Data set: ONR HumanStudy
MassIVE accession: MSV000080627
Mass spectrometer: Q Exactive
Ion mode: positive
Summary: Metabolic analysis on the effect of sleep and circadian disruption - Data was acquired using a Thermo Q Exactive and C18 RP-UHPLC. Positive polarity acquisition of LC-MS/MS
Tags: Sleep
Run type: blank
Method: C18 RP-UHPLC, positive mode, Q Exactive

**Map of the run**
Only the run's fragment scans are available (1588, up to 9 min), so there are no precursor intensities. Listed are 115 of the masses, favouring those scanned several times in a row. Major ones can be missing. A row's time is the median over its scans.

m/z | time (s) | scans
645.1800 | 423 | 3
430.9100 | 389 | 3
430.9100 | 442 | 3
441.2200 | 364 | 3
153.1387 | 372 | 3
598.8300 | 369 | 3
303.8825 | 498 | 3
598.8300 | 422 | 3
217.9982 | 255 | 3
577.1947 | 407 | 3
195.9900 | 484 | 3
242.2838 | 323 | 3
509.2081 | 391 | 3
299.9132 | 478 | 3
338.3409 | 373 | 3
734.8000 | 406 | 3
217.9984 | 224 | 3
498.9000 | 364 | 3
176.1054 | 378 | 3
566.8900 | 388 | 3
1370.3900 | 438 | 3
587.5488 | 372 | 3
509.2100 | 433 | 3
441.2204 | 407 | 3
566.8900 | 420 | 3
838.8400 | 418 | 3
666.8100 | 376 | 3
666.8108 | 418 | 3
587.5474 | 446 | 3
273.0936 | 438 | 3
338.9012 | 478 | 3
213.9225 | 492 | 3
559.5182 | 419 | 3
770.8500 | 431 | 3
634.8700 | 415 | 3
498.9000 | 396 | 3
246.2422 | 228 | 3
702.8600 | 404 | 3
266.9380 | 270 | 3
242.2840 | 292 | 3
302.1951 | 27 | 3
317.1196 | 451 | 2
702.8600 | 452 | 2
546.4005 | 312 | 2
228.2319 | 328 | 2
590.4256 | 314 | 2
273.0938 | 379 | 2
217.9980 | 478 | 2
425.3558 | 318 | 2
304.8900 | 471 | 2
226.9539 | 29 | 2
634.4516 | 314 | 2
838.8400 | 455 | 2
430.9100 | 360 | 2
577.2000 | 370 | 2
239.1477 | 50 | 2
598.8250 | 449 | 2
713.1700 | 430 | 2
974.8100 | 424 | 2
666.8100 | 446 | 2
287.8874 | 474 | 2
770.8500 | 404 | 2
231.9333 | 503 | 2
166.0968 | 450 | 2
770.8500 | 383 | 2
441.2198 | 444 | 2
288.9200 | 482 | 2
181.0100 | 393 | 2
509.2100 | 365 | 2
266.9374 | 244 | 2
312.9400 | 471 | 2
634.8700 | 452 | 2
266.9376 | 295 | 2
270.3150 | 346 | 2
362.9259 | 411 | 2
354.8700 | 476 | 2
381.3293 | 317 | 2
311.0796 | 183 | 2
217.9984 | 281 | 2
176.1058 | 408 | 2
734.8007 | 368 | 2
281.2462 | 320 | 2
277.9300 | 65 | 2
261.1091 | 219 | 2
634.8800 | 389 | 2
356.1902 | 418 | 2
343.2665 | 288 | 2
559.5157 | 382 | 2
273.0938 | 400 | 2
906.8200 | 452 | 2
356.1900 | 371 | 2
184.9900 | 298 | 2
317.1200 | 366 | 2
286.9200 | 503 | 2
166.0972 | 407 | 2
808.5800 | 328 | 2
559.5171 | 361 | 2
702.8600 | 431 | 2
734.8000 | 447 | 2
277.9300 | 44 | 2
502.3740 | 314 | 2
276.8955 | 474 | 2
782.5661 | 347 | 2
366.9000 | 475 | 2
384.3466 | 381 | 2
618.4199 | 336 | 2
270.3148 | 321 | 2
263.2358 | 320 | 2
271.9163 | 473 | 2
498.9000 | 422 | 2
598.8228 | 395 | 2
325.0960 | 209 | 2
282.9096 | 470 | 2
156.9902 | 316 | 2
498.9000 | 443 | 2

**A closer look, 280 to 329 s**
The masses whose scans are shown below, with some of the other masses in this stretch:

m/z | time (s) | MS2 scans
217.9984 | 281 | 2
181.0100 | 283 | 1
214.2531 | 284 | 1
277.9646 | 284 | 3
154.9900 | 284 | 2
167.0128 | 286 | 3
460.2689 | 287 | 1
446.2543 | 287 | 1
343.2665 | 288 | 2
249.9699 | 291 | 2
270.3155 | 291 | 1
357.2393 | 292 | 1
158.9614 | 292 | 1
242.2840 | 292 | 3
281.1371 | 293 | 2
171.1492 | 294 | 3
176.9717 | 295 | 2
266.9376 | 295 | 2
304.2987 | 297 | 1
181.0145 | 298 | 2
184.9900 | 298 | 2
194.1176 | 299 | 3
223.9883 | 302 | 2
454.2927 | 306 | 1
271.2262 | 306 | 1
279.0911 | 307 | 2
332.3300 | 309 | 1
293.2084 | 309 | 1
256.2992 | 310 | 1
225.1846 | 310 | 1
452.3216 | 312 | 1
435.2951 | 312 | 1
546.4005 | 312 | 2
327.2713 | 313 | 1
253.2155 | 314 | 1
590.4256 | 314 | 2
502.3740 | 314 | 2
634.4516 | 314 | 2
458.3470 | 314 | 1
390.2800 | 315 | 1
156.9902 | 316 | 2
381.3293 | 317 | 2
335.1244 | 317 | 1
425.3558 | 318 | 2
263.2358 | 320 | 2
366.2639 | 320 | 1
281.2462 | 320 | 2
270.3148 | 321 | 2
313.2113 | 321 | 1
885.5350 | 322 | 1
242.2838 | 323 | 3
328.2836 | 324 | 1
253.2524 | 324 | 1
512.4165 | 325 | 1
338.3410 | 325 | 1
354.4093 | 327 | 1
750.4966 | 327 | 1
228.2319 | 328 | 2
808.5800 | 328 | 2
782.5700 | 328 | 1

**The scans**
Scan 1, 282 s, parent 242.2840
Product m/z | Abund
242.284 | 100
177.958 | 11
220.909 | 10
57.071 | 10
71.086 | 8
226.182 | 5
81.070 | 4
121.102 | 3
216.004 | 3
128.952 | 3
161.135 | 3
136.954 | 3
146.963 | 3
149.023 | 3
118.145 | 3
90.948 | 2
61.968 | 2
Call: Composition C16H36N+; not identified further.

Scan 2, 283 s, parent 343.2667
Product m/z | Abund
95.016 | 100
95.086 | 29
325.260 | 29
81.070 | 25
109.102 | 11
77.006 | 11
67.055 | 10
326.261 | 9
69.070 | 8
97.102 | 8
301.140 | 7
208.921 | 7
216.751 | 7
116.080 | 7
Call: Best ion formula, uncertain: C20H39O2S+.
Possible structures for C20H38O2S [M+H]+ (probability): CCCCCC=CCC=CCCCCCCCCS(=O)CCO (in silico): 0.16; other: 0.84
Annotated peaks: 67.055 = C5H7+; 69.070 = C5H9+; 77.006 = C2H5OS+; 81.070 = C6H9+; 95.016 = C2H7O2S+; 95.086 = C7H11+; 97.102 = C7H13+; 109.102 = C8H13+

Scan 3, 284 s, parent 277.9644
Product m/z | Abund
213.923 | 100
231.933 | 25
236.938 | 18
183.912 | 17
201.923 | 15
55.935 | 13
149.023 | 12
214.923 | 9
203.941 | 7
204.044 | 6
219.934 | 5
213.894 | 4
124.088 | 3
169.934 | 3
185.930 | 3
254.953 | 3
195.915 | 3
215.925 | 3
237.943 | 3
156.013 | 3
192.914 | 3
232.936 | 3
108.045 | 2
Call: Reads as inorganic or metal-containing ion.

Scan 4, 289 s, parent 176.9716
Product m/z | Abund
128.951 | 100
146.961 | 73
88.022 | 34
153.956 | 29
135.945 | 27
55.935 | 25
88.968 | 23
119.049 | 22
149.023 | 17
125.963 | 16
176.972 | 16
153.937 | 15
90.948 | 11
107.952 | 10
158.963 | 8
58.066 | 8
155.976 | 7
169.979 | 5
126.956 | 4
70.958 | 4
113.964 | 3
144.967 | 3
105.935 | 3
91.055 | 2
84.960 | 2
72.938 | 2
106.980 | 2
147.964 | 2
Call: Reads as inorganic or metal-containing ion.

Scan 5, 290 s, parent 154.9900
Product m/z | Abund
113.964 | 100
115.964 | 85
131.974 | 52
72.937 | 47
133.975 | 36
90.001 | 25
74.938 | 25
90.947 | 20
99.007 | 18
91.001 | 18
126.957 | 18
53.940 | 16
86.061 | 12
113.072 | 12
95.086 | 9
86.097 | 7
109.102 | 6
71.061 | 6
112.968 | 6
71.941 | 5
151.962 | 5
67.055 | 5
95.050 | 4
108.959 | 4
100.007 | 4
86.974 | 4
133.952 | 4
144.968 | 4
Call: Reads as inorganic or metal-containing ion.

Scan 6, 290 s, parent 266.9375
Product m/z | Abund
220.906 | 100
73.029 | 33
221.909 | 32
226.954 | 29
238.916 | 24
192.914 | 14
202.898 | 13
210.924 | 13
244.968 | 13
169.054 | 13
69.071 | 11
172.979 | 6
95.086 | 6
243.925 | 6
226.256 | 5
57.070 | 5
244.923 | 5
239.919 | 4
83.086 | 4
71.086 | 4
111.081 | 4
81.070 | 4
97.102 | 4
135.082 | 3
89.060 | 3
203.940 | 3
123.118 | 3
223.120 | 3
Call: Reads as inorganic or metal-containing ion.

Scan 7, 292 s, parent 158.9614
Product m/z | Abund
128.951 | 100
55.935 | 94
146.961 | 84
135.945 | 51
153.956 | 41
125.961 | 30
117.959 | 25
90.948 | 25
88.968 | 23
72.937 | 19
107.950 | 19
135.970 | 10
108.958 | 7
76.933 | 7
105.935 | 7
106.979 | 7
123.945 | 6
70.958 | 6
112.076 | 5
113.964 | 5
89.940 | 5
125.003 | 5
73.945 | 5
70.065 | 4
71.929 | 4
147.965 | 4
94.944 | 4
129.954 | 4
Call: Reads as salt cluster ion.

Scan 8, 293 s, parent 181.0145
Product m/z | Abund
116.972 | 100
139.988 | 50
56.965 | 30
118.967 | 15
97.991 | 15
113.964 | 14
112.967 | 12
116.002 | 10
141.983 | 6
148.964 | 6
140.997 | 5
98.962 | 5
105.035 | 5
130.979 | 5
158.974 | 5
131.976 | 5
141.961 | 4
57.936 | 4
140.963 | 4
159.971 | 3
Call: Reads as inorganic or metal-containing ion.

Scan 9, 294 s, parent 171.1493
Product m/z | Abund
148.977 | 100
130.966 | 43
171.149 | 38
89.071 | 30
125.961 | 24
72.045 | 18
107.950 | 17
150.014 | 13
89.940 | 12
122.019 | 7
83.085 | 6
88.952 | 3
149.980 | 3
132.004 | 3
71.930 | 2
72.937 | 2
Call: Best ion formula, uncertain: C9H19N2O+. Some main peaks are unassigned, so the spectrum may be mixed.

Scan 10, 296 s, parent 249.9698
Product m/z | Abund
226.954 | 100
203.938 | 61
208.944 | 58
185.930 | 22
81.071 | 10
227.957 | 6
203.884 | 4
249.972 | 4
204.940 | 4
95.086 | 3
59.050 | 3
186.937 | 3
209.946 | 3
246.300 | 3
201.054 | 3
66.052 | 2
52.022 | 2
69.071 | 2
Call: Reads as inorganic or metal-containing ion.

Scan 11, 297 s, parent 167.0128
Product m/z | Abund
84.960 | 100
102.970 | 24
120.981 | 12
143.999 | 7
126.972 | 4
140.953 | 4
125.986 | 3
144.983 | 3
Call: Reads as inorganic or metal-containing ion.

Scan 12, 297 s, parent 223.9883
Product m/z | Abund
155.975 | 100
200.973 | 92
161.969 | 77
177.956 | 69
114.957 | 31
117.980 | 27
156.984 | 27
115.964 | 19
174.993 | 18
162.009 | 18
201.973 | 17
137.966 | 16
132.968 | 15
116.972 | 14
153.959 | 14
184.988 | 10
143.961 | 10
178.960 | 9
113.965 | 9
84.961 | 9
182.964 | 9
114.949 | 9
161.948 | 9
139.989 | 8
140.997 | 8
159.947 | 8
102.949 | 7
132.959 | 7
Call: Reads as inorganic or metal-containing ion.

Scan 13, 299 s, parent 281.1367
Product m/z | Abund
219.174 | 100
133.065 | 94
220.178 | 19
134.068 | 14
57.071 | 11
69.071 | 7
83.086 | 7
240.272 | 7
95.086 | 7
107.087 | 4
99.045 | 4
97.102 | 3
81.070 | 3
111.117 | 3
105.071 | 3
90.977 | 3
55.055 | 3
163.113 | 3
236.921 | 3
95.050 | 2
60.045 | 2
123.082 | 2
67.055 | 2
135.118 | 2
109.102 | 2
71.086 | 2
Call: Best ion formula, uncertain: C15H21O5+. Some main peaks are unassigned, so the spectrum may be mixed.

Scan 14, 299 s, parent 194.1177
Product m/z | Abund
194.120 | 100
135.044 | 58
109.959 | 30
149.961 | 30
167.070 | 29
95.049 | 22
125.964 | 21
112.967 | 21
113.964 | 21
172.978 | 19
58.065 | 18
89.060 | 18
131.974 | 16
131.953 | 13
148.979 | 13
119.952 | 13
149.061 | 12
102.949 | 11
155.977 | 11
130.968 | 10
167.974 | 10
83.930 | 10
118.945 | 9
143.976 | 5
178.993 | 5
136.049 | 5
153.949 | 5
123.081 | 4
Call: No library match. No confident formula. Neutral losses: C3H9N to 135.044.

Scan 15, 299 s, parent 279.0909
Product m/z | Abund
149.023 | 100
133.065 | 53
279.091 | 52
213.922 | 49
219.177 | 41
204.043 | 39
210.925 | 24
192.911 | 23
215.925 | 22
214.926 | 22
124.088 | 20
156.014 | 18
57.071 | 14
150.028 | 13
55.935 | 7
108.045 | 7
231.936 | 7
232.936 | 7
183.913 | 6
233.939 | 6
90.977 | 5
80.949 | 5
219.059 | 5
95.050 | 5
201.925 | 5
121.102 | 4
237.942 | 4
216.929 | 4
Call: [M+H]+ of C12H14N4O2S; a weak lead is Sulfisomidine, Cc1cc(NS(=O)(=O)c2ccc(N)cc2)nc(C)n1 or something close to it.

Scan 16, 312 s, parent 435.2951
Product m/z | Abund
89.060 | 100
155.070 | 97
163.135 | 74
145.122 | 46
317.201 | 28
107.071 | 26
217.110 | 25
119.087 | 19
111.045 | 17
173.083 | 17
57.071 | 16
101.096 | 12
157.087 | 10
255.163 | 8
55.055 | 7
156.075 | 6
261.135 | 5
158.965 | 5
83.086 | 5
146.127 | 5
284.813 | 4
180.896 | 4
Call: Level 2: Bis[2-(2-butoxyethoxy)ethyl] hexandioate | C22H42O8 | [M+H]+ | CCCCOCCOCCOC(=O)CCCCC(=O)OCCOCCOCCCC A positional isomer or stereoisomer could give the same spectrum.
Annotated peaks: 55.055 = C4H7+; 57.071 = C4H9+; 83.086 = C6H11+; 89.060 = C4H9O2+; 101.096 = C6H13O+; 107.071 = C4H11O3+; 111.045 = C6H7O2+; 145.122 = C8H17O2+; 155.070 = C8H11O3+; 157.087 = C8H13O3+; 261.135 = C12H21O6+

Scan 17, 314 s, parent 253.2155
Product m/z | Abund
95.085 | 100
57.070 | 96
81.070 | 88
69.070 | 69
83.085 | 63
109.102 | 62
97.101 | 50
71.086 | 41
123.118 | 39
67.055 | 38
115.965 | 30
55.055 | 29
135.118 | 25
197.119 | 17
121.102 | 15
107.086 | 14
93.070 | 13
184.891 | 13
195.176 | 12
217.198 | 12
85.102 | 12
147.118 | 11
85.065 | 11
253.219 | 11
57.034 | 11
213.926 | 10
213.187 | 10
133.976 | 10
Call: Composition C16H29O2+; not identified further. Likely class: Fatty Acyls.
Annotated peaks: 55.055 = C4H7+; 57.034 = C3H5O+; 57.070 = C4H9+; 67.055 = C5H7+; 69.070 = C5H9+; 71.086 = C5H11+; 81.070 = C6H9+; 83.085 = C6H11+; 85.065 = C5H9O+; 85.102 = C6H13+; 93.070 = C7H9+; 95.085 = C7H11+; 97.101 = C7H13+; 107.086 = C8H11+; 109.102 = C8H13+; 121.102 = C9H13+; 123.118 = C9H15+; 135.118 = C10H15+; 195.176 = C13H23O+ (loss of C3H6O); 253.219 = C16H29O2+ precursor

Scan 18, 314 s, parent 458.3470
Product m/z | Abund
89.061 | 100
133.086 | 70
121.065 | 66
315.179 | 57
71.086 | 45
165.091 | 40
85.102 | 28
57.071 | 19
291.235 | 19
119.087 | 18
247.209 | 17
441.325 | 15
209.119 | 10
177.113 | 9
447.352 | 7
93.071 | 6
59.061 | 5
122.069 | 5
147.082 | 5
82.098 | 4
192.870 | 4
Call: Likely formula C25H44O6 ([M+NH4]+, ion C25H48NO6+). Likely class: Benzene and substituted derivatives.
Possible structures for C25H44O6 [M+NH4]+ (probability): CCCCCCC(C)(C)c1ccc(OCCOCCOCCOCCOCCO)cc1: 0.28; CCCCCCCCCc1ccc(OCCOCCOCCOCCOCCO)cc1: 0.14; other: 0.58
Annotated peaks: 57.071 = C4H9+; 71.086 = C5H11+; 85.102 = C6H13+; 93.071 = C7H9+; 121.065 = C8H9O+; 165.091 = C10H13O2+; 315.179 = C16H27O6+

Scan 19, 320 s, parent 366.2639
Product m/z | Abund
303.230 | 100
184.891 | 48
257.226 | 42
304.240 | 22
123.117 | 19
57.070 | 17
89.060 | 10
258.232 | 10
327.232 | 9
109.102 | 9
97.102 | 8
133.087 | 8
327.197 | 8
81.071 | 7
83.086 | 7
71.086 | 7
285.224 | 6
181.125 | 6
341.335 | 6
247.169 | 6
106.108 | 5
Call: Likely formula C21H32O4 ([M+NH4]+, ion C21H36NO4+).
Annotated peaks: 57.070 = C4H9+; 71.086 = C5H11+; 81.071 = C6H9+; 83.086 = C6H11+; 97.102 = C7H13+; 109.102 = C8H13+; 123.117 = C9H15+; 247.169 = C16H23O2+; 257.226 = C19H29+; 285.224 = C20H29O+; 303.230 = C20H31O2+ (loss of CH5NO2)

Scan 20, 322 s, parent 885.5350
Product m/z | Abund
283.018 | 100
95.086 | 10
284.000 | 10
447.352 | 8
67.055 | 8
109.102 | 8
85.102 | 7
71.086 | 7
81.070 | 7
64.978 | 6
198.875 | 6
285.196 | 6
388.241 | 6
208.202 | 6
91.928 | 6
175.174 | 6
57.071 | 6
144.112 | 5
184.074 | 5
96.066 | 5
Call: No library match. No confident formula.

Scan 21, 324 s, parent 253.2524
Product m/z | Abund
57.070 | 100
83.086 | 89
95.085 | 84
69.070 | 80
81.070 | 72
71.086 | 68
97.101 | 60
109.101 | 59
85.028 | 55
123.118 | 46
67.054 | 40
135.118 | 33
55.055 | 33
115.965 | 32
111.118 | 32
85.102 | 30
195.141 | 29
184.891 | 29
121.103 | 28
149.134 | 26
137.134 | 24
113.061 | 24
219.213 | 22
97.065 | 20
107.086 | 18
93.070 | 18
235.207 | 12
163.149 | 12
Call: Composition C17H33O+; not identified further.
Annotated peaks: 55.055 = C4H7+; 57.070 = C4H9+; 67.054 = C5H7+; 69.070 = C5H9+; 71.086 = C5H11+; 81.070 = C6H9+; 83.086 = C6H11+; 85.102 = C6H13+; 93.070 = C7H9+; 95.085 = C7H11+; 97.065 = C6H9O+; 97.101 = C7H13+; 107.086 = C8H11+; 109.101 = C8H13+; 111.118 = C8H15+; 123.118 = C9H15+

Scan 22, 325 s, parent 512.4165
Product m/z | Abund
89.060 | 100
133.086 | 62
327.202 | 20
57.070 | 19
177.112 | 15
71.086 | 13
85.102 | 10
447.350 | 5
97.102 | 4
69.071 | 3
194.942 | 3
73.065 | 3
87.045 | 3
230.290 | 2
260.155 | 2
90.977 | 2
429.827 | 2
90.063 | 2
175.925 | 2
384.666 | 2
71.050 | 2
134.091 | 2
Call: Likely formula C26H54O8 ([M+NH4]+, ion C26H58NO8+).
Annotated peaks: 57.070 = C4H9+; 71.086 = C5H11+; 85.102 = C6H13+; 89.060 = C4H9O2+; 97.102 = C7H13+; 133.086 = C6H13O3+; 177.112 = C8H17O4+; 327.202 = C14H31O8+

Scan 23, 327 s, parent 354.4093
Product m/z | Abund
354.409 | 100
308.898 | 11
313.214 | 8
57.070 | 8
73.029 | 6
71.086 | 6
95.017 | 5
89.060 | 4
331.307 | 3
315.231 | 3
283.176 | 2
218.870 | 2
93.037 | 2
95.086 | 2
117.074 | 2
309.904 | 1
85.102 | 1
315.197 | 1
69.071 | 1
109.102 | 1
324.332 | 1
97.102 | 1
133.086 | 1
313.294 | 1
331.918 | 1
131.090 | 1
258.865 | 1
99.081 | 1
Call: Best ion formula, uncertain: C24H52N+.

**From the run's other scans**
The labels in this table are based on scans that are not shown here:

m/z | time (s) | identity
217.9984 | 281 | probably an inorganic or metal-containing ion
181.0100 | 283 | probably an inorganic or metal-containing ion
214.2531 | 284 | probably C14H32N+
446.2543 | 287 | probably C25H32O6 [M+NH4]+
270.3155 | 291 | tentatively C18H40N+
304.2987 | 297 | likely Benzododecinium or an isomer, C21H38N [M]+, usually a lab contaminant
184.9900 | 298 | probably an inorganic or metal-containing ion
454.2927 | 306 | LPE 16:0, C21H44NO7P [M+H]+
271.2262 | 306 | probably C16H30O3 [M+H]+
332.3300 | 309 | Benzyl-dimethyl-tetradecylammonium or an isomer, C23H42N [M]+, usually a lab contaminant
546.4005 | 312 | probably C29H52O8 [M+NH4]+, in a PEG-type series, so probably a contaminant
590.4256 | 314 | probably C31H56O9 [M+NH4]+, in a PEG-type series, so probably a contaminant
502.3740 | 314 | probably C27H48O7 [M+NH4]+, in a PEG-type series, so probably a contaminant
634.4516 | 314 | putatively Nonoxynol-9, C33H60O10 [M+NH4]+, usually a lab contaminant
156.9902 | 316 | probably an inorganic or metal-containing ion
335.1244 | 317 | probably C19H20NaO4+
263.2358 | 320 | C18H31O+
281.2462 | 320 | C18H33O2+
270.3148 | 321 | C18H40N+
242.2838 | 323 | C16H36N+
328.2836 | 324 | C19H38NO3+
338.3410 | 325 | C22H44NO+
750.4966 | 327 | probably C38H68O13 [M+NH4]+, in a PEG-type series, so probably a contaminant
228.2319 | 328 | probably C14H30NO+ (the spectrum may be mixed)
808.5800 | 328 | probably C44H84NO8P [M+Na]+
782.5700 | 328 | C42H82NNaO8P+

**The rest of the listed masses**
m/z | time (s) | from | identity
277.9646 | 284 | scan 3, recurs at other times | probably an inorganic or metal-containing ion (perhaps background, or a peak's tail)
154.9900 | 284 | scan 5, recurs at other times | probably an inorganic or metal-containing ion (perhaps background, or a peak's tail)
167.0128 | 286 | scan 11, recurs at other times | probably an inorganic or metal-containing ion (perhaps background, or a peak's tail)
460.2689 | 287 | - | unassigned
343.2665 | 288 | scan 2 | tentatively C20H39O2S+
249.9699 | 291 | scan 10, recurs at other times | probably an inorganic or metal-containing ion (perhaps background, or a peak's tail)
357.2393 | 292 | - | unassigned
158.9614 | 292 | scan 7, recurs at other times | probably a salt cluster ion (perhaps background, or a peak's tail)
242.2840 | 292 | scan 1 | probably C16H36N+
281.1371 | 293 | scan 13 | tentatively C15H21O5+ (the spectrum may be mixed)
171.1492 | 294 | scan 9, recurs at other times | tentatively C9H19N2O+ (the spectrum may be mixed) (perhaps background, or a peak's tail)
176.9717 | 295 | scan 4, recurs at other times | probably an inorganic or metal-containing ion (perhaps background, or a peak's tail)
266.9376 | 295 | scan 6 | probably an inorganic or metal-containing ion
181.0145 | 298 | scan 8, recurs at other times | probably an inorganic or metal-containing ion (perhaps background, or a peak's tail)
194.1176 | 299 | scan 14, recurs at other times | unassigned (perhaps background, or a peak's tail)
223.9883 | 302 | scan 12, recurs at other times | probably an inorganic or metal-containing ion (perhaps background, or a peak's tail)
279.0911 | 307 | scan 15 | tentatively Sulfisomidine or an isomer, C12H14N4O2S [M+H]+, often an added standard
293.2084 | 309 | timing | probably [M+Na]+ of the molecule that gives 271.2262 (C16H30O3)
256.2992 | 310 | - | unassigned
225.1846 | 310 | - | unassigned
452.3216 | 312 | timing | probably [M+NH4]+ of the molecule that gives 435.2951 (putatively Bis[2-(2-butoxyethoxy)ethyl] hexandioate), usually a lab contaminant
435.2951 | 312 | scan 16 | putatively Bis[2-(2-butoxyethoxy)ethyl] hexandioate, C22H42O8 [M+H]+, usually a lab contaminant
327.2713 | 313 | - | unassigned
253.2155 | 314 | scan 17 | C16H29O2+
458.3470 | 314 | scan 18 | probably C25H44O6 [M+NH4]+, in a PEG-type series, so probably a contaminant
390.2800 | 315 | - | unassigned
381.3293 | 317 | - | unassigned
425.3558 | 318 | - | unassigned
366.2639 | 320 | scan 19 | probably C21H32O4 [M+NH4]+
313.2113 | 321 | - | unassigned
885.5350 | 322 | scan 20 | unassigned
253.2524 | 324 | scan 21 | C17H33O+
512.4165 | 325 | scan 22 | probably C26H54O8 [M+NH4]+
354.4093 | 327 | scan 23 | tentatively C24H52N+

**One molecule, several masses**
- At 306 s, 2 masses probably come from one molecule, C16H30O3: 271.2262 [M+H]+ and 293.2084 [M+Na]+.
- At 312 s, 2 masses probably come from one molecule, putatively Bis[2-(2-butoxyethoxy)ethyl] hexandioate (C22H42O8), usually a lab contaminant: 435.2951 [M+H]+ and 452.3216 [M+NH4]+.